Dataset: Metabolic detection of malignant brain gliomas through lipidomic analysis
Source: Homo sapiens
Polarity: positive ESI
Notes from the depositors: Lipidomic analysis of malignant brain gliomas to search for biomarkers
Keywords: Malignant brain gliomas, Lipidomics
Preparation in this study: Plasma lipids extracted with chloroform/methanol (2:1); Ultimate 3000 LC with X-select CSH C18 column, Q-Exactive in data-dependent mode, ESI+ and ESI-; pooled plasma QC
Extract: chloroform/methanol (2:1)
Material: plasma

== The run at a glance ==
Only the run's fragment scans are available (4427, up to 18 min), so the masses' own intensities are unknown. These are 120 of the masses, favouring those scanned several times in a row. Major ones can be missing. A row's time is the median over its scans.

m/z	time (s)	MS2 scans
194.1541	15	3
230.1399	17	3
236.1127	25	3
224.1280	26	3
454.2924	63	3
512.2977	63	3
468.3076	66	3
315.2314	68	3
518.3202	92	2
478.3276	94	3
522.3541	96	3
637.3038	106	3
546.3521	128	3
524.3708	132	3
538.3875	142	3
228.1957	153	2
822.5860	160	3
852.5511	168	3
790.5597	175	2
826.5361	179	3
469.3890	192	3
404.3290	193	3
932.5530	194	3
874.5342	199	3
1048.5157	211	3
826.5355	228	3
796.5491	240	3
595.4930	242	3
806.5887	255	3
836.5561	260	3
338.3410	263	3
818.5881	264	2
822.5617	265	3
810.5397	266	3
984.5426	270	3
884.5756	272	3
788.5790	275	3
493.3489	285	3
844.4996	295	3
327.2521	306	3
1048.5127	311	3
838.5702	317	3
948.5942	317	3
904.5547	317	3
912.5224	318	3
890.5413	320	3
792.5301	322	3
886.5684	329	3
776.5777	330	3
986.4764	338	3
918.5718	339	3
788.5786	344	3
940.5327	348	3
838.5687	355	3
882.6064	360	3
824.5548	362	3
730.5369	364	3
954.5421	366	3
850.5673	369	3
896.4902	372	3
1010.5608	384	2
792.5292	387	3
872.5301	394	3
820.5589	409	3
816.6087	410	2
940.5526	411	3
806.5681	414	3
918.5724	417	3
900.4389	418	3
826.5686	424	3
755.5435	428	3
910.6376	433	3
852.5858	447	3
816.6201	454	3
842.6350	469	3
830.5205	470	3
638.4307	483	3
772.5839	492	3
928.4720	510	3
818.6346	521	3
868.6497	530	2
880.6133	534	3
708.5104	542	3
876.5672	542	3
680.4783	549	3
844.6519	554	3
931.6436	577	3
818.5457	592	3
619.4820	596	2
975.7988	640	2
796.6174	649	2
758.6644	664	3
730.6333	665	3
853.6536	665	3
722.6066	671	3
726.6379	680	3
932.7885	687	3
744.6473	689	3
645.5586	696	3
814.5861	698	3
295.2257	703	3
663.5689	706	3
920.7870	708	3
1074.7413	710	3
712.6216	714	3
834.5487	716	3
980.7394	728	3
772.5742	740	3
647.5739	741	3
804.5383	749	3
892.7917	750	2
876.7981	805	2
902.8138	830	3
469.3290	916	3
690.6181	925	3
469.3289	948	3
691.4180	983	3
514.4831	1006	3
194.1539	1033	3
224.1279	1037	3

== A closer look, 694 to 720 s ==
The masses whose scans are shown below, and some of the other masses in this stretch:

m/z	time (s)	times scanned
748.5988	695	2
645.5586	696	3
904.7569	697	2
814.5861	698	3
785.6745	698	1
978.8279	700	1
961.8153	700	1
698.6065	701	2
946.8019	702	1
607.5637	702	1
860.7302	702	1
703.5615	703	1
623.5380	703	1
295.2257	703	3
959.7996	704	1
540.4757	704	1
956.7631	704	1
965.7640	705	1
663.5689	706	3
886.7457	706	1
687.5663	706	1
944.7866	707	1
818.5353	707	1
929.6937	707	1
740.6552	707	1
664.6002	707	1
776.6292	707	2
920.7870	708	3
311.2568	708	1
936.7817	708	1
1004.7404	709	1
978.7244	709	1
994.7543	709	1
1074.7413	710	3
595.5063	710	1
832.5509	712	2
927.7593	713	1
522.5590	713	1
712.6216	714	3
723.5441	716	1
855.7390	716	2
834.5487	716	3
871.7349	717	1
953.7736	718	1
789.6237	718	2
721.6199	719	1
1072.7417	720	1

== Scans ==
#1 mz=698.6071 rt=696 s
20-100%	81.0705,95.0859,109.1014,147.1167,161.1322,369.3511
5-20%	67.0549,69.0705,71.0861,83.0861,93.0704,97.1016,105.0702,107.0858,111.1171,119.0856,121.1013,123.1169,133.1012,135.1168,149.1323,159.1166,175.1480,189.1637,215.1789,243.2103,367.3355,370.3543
C45H80NO4+; most likely C45H76O4 as [M+NH4]+. No structure assigned.
Peak formulas, by exact mass: 369.3511: C27H45+ | 367.3355: C27H43+ | 243.2103: C18H27+ | 215.1789: C16H23+ | 189.1637: C14H21+ | 175.1480: C13H19+ | 161.1322: C12H17+ | 159.1166: C12H15+ | 149.1323: C11H17+ | 147.1167: C11H15+ | 135.1168: C10H15+ | 133.1012: C10H13+ | 123.1169: C9H15+ | 121.1013: C9H13+ | 119.0856: C9H11+ | 111.1171: C8H15+ | 109.1014: C8H13+ | 107.0858: C8H11+ | 105.0702: C8H9+ | 97.1016: C7H13+ | 95.0859: C7H11+ | 93.0704: C7H9+ | 83.0861: C6H11+ | 81.0705: C6H9+ | 71.0861: C5H11+ | 69.0705: C5H9+ | 67.0549: C5H7+

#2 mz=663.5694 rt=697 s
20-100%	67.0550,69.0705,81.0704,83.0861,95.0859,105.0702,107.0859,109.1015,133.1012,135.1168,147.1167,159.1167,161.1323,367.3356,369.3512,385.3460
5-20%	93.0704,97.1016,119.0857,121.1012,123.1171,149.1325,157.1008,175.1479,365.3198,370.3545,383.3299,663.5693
Appears at about the same time as scan 1, and the two masses fit one molecule, C45H76O4, as [M+NH4]+ there and [M+H-H2O]+ here. The ion is then C45H75O3+.
Peak formulas, by exact mass: 663.5693: C45H75O3+ precursor | 385.3460: C27H45O+ | 383.3299: C27H43O+ | 369.3512: C27H45+ | 367.3356: C27H43+ | 365.3198: C27H41+ | 175.1479: C13H19+ | 161.1323: C12H17+ | 159.1167: C12H15+ | 157.1008: C12H13+ | 149.1325: C11H17+ | 147.1167: C11H15+ | 135.1168: C10H15+ | 133.1012: C10H13+ | 123.1171: C9H15+ | 121.1012: C9H13+ | 119.0857: C9H11+ | 109.1015: C8H13+ | 107.0859: C8H11+ | 105.0702: C8H9+ | 97.1016: C7H13+ | 95.0859: C7H11+ | 93.0704: C7H9+ | 83.0861: C6H11+ | 81.0704: C6H9+ | 69.0705: C5H9+ | 67.0550: C5H7+

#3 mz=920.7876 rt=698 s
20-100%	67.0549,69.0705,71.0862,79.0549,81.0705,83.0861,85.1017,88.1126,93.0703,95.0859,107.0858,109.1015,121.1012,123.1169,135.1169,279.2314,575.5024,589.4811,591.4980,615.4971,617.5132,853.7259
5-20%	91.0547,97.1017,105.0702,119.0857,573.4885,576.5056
Ion formula probably C56H106NO8+.
Peak formulas, by exact mass: 853.7259: C55H97O6+ | 617.5132: C39H69O5+ | 591.4980: C37H67O5+ | 589.4811: C37H65O5+ | 575.5024: C37H67O4+ | 573.4885: C37H65O4+ | 279.2314: C18H31O2+ | 135.1169: C10H15+ | 123.1169: C9H15+ | 121.1012: C9H13+ | 119.0857: C9H11+ | 109.1015: C8H13+ | 107.0858: C8H11+ | 105.0702: C8H9+ | 97.1017: C7H13+ | 95.0859: C7H11+ | 93.0703: C7H9+ | 91.0547: C7H7+ | 85.1017: C6H13+ | 83.0861: C6H11+ | 81.0705: C6H9+ | 79.0549: C6H7+ | 71.0862: C5H11+ | 69.0705: C5H9+ | 67.0549: C5H7+

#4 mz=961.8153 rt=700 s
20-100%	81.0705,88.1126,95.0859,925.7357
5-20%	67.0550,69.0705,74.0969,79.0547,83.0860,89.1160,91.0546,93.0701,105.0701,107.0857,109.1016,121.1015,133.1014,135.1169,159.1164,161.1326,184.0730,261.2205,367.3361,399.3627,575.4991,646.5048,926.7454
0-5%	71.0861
Ion formula probably C58H109N2O8+. This ion alone may not settle the call.
Peak formulas, by exact mass: 646.5048: C39H68NO6+ | 575.4991: C32H67N2O6+ | 399.3627: C28H47O+ | 367.3361: C27H43+ | 261.2205: C18H29O+ | 161.1326: C12H17+ | 159.1164: C12H15+ | 135.1169: C10H15+ | 133.1014: C10H13+ | 121.1015: C9H13+ | 109.1016: C8H13+ | 107.0857: C8H11+ | 105.0701: C8H9+ | 95.0859: C7H11+ | 93.0701: C7H9+ | 91.0546: C7H7+ | 88.1126: C5H14N+ | 83.0860: C6H11+ | 81.0705: C6H9+ | 79.0547: C6H7+ | 74.0969: C4H12N+ | 71.0861: C5H11+ | 69.0705: C5H9+ | 67.0550: C5H7+

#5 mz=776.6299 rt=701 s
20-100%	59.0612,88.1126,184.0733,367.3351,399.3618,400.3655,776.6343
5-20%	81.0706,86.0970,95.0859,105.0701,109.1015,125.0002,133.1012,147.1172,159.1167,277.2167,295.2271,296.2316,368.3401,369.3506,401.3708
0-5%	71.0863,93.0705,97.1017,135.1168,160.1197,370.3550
Fragments with one fitting formula: 159.1167 C12H15+, 147.1172 C11H15+, 133.1012 C10H13+, 109.1015 C8H13+, 105.0701 C8H9+, 95.0859 C7H11+, 88.1126 C5H14N+, 86.0970 C5H12N+, 81.0706 C6H9+, 59.0612 C2H7N2+.

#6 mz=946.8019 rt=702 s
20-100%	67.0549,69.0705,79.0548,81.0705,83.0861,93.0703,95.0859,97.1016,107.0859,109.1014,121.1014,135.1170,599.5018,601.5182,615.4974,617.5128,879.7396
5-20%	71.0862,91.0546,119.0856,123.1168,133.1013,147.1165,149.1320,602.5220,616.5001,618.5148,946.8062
Ion formula probably C58H108NO8+.
Peak formulas, by exact mass: 946.8062: C58H108NO8+ precursor | 879.7396: C57H99O6+ | 617.5128: C39H69O5+ | 615.4974: C39H67O5+ | 601.5182: C39H69O4+ | 599.5018: C39H67O4+ | 149.1320: C11H17+ | 147.1165: C11H15+ | 135.1170: C10H15+ | 133.1013: C10H13+ | 123.1168: C9H15+ | 121.1014: C9H13+ | 119.0856: C9H11+ | 109.1014: C8H13+ | 107.0859: C8H11+ | 97.1016: C7H13+ | 95.0859: C7H11+ | 93.0703: C7H9+ | 91.0546: C7H7+ | 83.0861: C6H11+ | 81.0705: C6H9+ | 79.0548: C6H7+ | 71.0862: C5H11+ | 69.0705: C5H9+ | 67.0549: C5H7+

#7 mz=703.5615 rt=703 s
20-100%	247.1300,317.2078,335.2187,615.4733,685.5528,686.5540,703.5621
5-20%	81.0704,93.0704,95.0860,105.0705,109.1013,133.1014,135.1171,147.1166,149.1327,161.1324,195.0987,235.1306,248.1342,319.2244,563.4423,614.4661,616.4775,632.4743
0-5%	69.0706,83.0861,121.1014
Elutes with scan 1, and the two masses fit one molecule, C45H76O4, as [M+NH4]+ there and [M+Na]+ here. Likely the lipid CE 18:2;O2 (C45H76O4, [M+Na]+).
Peak formulas, by exact mass: 703.5621: C45H76NaO4+ precursor | 685.5528: C45H74NaO3+ (H2O lost) | 615.4733: C40H64NaO3+ (C5H12O lost) | 563.4423: C36H60NaO3+ | 335.2187: C18H32NaO4+ | 319.2244: C18H32NaO3+ | 317.2078: C18H30NaO3+ | 247.1300: C13H20NaO3+ | 235.1306: C12H20NaO3+ | 195.0987: C9H16NaO3+ | 161.1324: C12H17+ | 149.1327: C11H17+ | 147.1166: C11H15+ | 135.1171: C10H15+ | 133.1014: C10H13+ | 121.1014: C9H13+ | 109.1013: C8H13+ | 105.0705: C8H9+ | 95.0860: C7H11+ | 93.0704: C7H9+ | 83.0861: C6H11+ | 81.0704: C6H9+ | 69.0706: C5H9+

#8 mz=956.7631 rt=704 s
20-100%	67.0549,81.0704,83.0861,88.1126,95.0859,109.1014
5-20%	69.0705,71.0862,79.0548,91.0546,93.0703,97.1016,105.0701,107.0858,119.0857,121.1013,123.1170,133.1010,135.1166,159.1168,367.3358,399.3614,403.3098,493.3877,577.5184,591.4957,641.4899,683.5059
Ion formula probably C57H107KNO7+. This ion alone may not settle the call.
Peak formulas, by exact mass: 683.5059: C41H72KO5+ | 641.4899: C39H70KO4+ | 577.5184: C37H69O4+ | 399.3614: C28H47O+ | 367.3358: C27H43+ | 159.1168: C12H15+ | 135.1166: C10H15+ | 133.1010: C10H13+ | 123.1170: C9H15+ | 121.1013: C9H13+ | 119.0857: C9H11+ | 109.1014: C8H13+ | 107.0858: C8H11+ | 105.0701: C8H9+ | 97.1016: C7H13+ | 95.0859: C7H11+ | 93.0703: C7H9+ | 91.0546: C7H7+ | 88.1126: C5H14N+ | 83.0861: C6H11+ | 81.0704: C6H9+ | 79.0548: C6H7+ | 71.0862: C5H11+ | 69.0705: C5H9+ | 67.0549: C5H7+

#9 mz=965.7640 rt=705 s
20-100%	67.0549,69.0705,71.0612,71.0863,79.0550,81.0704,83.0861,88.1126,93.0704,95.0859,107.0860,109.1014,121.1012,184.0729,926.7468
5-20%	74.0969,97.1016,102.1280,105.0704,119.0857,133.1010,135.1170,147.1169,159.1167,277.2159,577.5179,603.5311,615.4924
Fragments with one fitting formula: 159.1167 C12H15+, 147.1169 C11H15+, 135.1170 C10H15+, 133.1010 C10H13+, 121.1012 C9H13+, 119.0857 C9H11+, 109.1014 C8H13+, 107.0860 C8H11+, 105.0704 C8H9+, 102.1280 C6H16N+, 97.1016 C7H13+, 95.0859 C7H11+, 93.0704 C7H9+, 88.1126 C5H14N+, 83.0861 C6H11+, 81.0704 C6H9+, 79.0550 C6H7+, 74.0969 C4H12N+, 71.0863 C5H11+, 71.0612 C3H7N2+, 69.0705 C5H9+, 67.0549 C5H7+.

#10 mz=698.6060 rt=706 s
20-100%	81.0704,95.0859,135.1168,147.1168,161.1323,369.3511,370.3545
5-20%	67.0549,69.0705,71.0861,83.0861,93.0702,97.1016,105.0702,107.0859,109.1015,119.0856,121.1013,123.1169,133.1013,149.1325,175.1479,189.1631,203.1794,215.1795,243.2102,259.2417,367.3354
Comes out with scan 7, and the two masses fit one molecule, C45H76O4, as [M+Na]+ there and [M+NH4]+ here. So this ion is probably C45H80NO4+.
Peak formulas, by exact mass: 369.3511: C27H45+ | 367.3354: C27H43+ | 259.2417: C19H31+ | 243.2102: C18H27+ | 215.1795: C16H23+ | 203.1794: C15H23+ | 189.1631: C14H21+ | 175.1479: C13H19+ | 161.1323: C12H17+ | 149.1325: C11H17+ | 147.1168: C11H15+ | 135.1168: C10H15+ | 133.1013: C10H13+ | 123.1169: C9H15+ | 121.1013: C9H13+ | 119.0856: C9H11+ | 109.1015: C8H13+ | 107.0859: C8H11+ | 105.0702: C8H9+ | 97.1016: C7H13+ | 95.0859: C7H11+ | 93.0702: C7H9+ | 83.0861: C6H11+ | 81.0704: C6H9+ | 71.0861: C5H11+ | 69.0705: C5H9+ | 67.0549: C5H7+

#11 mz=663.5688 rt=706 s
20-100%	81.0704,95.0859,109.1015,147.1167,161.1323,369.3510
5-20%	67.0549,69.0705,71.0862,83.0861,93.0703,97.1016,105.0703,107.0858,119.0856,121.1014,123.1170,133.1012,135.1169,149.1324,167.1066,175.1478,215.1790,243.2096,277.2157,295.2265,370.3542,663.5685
Comes out with scan 7, and together they fit one molecule, C45H76O4, as [M+Na]+ there and [M+H-H2O]+ here. The ion is then C45H75O3+.
Peak formulas, by exact mass: 663.5685: C45H75O3+ precursor | 369.3510: C27H45+ | 295.2265: C18H31O3+ | 277.2157: C18H29O2+ | 215.1790: C16H23+ | 175.1478: C13H19+ | 167.1066: C10H15O2+ | 161.1323: C12H17+ | 149.1324: C11H17+ | 147.1167: C11H15+ | 135.1169: C10H15+ | 133.1012: C10H13+ | 123.1170: C9H15+ | 121.1014: C9H13+ | 119.0856: C9H11+ | 109.1015: C8H13+ | 107.0858: C8H11+ | 105.0703: C8H9+ | 97.1016: C7H13+ | 95.0859: C7H11+ | 93.0703: C7H9+ | 83.0861: C6H11+ | 81.0704: C6H9+ | 71.0862: C5H11+ | 69.0705: C5H9+ | 67.0549: C5H7+

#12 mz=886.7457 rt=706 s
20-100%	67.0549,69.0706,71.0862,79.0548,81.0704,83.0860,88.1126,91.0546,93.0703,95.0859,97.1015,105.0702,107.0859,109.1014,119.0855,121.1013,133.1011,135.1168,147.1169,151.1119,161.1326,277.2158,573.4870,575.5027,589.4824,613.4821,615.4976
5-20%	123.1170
Ion formula probably C55H100NO7+. Class: Glycerolipids.
Peak formulas, by exact mass: 615.4976: C39H67O5+ | 613.4821: C39H65O5+ | 589.4824: C37H65O5+ | 575.5027: C37H67O4+ | 573.4870: C37H65O4+ | 277.2158: C18H29O2+ | 161.1326: C12H17+ | 151.1119: C10H15O+ | 147.1169: C11H15+ | 135.1168: C10H15+ | 133.1011: C10H13+ | 123.1170: C9H15+ | 121.1013: C9H13+ | 119.0855: C9H11+ | 109.1014: C8H13+ | 107.0859: C8H11+ | 105.0702: C8H9+ | 97.1015: C7H13+ | 95.0859: C7H11+ | 93.0703: C7H9+ | 91.0546: C7H7+ | 83.0860: C6H11+ | 81.0704: C6H9+ | 79.0548: C6H7+ | 71.0862: C5H11+ | 69.0706: C5H9+ | 67.0549: C5H7+

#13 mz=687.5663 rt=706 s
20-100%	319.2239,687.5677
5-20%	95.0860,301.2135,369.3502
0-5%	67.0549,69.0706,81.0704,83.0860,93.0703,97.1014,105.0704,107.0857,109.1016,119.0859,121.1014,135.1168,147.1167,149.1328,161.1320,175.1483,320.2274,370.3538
Ion formula probably C45H76NaO3+.
Peak formulas, by exact mass: 687.5677: C45H76NaO3+ precursor | 319.2239: C18H32NaO3+ | 301.2135: C18H30NaO2+ | 175.1483: C13H19+ | 161.1320: C12H17+ | 149.1328: C11H17+ | 147.1167: C11H15+ | 135.1168: C10H15+ | 121.1014: C9H13+ | 119.0859: C9H11+ | 109.1016: C8H13+ | 107.0857: C8H11+ | 105.0704: C8H9+ | 97.1014: C7H13+ | 95.0860: C7H11+ | 93.0703: C7H9+ | 83.0860: C6H11+ | 81.0704: C6H9+ | 69.0706: C5H9+ | 67.0549: C5H7+

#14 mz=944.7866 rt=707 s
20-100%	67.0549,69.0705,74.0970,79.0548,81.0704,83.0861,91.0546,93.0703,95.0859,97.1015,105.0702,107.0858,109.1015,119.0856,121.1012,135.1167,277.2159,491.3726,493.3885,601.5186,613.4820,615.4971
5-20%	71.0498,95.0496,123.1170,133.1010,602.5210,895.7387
Fragments with one fitting formula: 135.1167 C10H15+, 133.1010 C10H13+, 123.1170 C9H15+, 121.1012 C9H13+, 119.0856 C9H11+, 109.1015 C8H13+, 107.0858 C8H11+, 105.0702 C8H9+, 97.1015 C7H13+, 95.0859 C7H11+, 93.0703 C7H9+, 91.0546 C7H7+, 83.0861 C6H11+, 81.0704 C6H9+, 79.0548 C6H7+, 74.0970 C4H12N+, 69.0705 C5H9+, 67.0549 C5H7+. Often a marker: 91.0546 (benzyl or tropylium); isomers are possible.

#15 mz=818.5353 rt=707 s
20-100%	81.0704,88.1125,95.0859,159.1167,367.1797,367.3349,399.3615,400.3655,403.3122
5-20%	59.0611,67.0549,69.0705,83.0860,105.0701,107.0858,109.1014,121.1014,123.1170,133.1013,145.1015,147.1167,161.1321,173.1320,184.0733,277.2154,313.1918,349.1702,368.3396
Fragments with one fitting formula: 159.1167 C12H15+, 147.1167 C11H15+, 145.1015 C11H13+, 133.1013 C10H13+, 123.1170 C9H15+, 121.1014 C9H13+, 109.1014 C8H13+, 107.0858 C8H11+, 105.0701 C8H9+, 95.0859 C7H11+, 88.1125 C5H14N+, 83.0860 C6H11+, 81.0704 C6H9+, 69.0705 C5H9+, 67.0549 C5H7+, 59.0611 C2H7N2+.

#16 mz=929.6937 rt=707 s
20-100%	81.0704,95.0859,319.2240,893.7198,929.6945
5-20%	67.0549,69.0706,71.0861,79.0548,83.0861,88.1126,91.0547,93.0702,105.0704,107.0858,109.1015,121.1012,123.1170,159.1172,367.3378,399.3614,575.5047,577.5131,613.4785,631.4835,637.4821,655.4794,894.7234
Mass differences fit HCl to 893.7198. Fragments with one fitting formula: 159.1172 C12H15+, 123.1170 C9H15+, 121.1012 C9H13+, 109.1015 C8H13+, 107.0858 C8H11+, 105.0704 C8H9+, 95.0859 C7H11+, 93.0702 C7H9+, 91.0547 C7H7+, 88.1126 C5H14N+, 83.0861 C6H11+, 81.0704 C6H9+, 79.0548 C6H7+, 71.0861 C5H11+, 69.0706 C5H9+, 67.0549 C5H7+.

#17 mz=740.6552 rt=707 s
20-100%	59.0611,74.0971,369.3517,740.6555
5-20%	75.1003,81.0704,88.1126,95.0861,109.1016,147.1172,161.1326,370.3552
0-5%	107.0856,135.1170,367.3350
Ion formula probably C48H86NO4+. This scan alone may not settle the call.
Peak formulas, by exact mass: 740.6555: C48H86NO4+ precursor | 369.3517: C27H45+ | 161.1326: C12H17+ | 147.1172: C11H15+ | 109.1016: C8H13+ | 107.0856: C8H11+ | 95.0861: C7H11+ | 81.0704: C6H9+

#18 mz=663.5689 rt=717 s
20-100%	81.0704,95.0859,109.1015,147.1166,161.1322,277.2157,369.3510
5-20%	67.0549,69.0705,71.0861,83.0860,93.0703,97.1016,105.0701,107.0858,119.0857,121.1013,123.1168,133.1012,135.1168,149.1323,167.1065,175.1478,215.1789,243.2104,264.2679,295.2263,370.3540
This mass peaks at the same time as that of scan 7, and the two masses fit one molecule, C45H76O4, as [M+Na]+ there and [M+H-H2O]+ here. That would make the ion C45H75O3+.
Peak formulas, by exact mass: 369.3510: C27H45+ | 295.2263: C18H31O3+ | 277.2157: C18H29O2+ | 243.2104: C18H27+ | 215.1789: C16H23+ | 175.1478: C13H19+ | 167.1065: C10H15O2+ | 161.1322: C12H17+ | 149.1323: C11H17+ | 147.1166: C11H15+ | 135.1168: C10H15+ | 133.1012: C10H13+ | 123.1168: C9H15+ | 121.1013: C9H13+ | 119.0857: C9H11+ | 109.1015: C8H13+ | 107.0858: C8H11+ | 105.0701: C8H9+ | 97.1016: C7H13+ | 95.0859: C7H11+ | 93.0703: C7H9+ | 83.0860: C6H11+ | 81.0704: C6H9+ | 71.0861: C5H11+ | 69.0705: C5H9+ | 67.0549: C5H7+

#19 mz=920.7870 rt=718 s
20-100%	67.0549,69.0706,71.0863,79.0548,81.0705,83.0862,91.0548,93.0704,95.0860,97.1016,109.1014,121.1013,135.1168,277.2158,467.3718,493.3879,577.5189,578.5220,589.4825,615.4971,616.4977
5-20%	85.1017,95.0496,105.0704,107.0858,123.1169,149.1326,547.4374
Ion formula probably C56H106NO8+.
Peak formulas, by exact mass: 589.4825: C37H65O5+ | 577.5189: C37H69O4+ | 547.4374: C34H59O5+ | 277.2158: C18H29O2+ | 149.1326: C11H17+ | 135.1168: C10H15+ | 123.1169: C9H15+ | 121.1013: C9H13+ | 109.1014: C8H13+ | 107.0858: C8H11+ | 105.0704: C8H9+ | 97.1016: C7H13+ | 95.0860: C7H11+ | 95.0496: C6H7O+ | 93.0704: C7H9+ | 91.0548: C7H7+ | 85.1017: C6H13+ | 83.0862: C6H11+ | 81.0705: C6H9+ | 79.0548: C6H7+ | 71.0863: C5H11+ | 69.0706: C5H9+ | 67.0549: C5H7+

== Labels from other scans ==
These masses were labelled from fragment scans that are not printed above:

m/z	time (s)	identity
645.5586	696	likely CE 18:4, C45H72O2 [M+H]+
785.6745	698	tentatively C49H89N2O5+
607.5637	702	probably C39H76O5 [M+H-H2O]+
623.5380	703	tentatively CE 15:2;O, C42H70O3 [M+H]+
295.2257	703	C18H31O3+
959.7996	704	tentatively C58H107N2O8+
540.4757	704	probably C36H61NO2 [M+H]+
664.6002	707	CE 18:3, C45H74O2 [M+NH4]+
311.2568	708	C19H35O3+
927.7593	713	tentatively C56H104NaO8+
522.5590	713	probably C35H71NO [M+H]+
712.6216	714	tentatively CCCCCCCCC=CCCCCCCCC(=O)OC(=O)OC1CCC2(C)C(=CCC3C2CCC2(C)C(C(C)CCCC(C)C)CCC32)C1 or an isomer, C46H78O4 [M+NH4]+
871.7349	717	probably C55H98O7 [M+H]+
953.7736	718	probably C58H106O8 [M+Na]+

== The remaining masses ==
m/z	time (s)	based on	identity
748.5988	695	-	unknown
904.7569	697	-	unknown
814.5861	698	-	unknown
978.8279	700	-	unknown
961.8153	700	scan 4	tentatively C58H109N2O8+
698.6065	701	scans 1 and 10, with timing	probably [M+NH4]+ of the molecule that gives 703.5615 (likely CE 18:2;O2)
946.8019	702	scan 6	tentatively C58H108NO8+
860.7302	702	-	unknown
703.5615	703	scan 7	likely CE 18:2;O2, C45H76O4 [M+Na]+
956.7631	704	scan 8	tentatively C57H107KNO7+
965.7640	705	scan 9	unknown
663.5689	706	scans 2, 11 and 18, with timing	probably [M+H-H2O]+ of the molecule that gives 703.5615 (likely CE 18:2;O2)
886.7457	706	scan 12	tentatively C55H100NO7+
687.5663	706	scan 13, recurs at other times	tentatively C45H76NaO3+ (perhaps background, or a peak's tail)
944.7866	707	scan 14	unknown
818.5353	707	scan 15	unknown
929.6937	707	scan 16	unknown
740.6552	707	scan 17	tentatively C48H86NO4+
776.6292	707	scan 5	unknown
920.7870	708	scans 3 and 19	tentatively C56H106NO8+
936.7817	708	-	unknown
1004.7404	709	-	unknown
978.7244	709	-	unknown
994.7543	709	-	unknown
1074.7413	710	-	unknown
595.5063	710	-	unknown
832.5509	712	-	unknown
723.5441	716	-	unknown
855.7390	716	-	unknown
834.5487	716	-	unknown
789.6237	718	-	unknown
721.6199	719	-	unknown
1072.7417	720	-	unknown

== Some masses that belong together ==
- At 703 s, 3 masses probably come from one molecule, likely CE 18:2;O2 (C45H76O4): 703.5615 [M+Na]+, 698.6065 [M+NH4]+ and 663.5689 [M+H-H2O]+.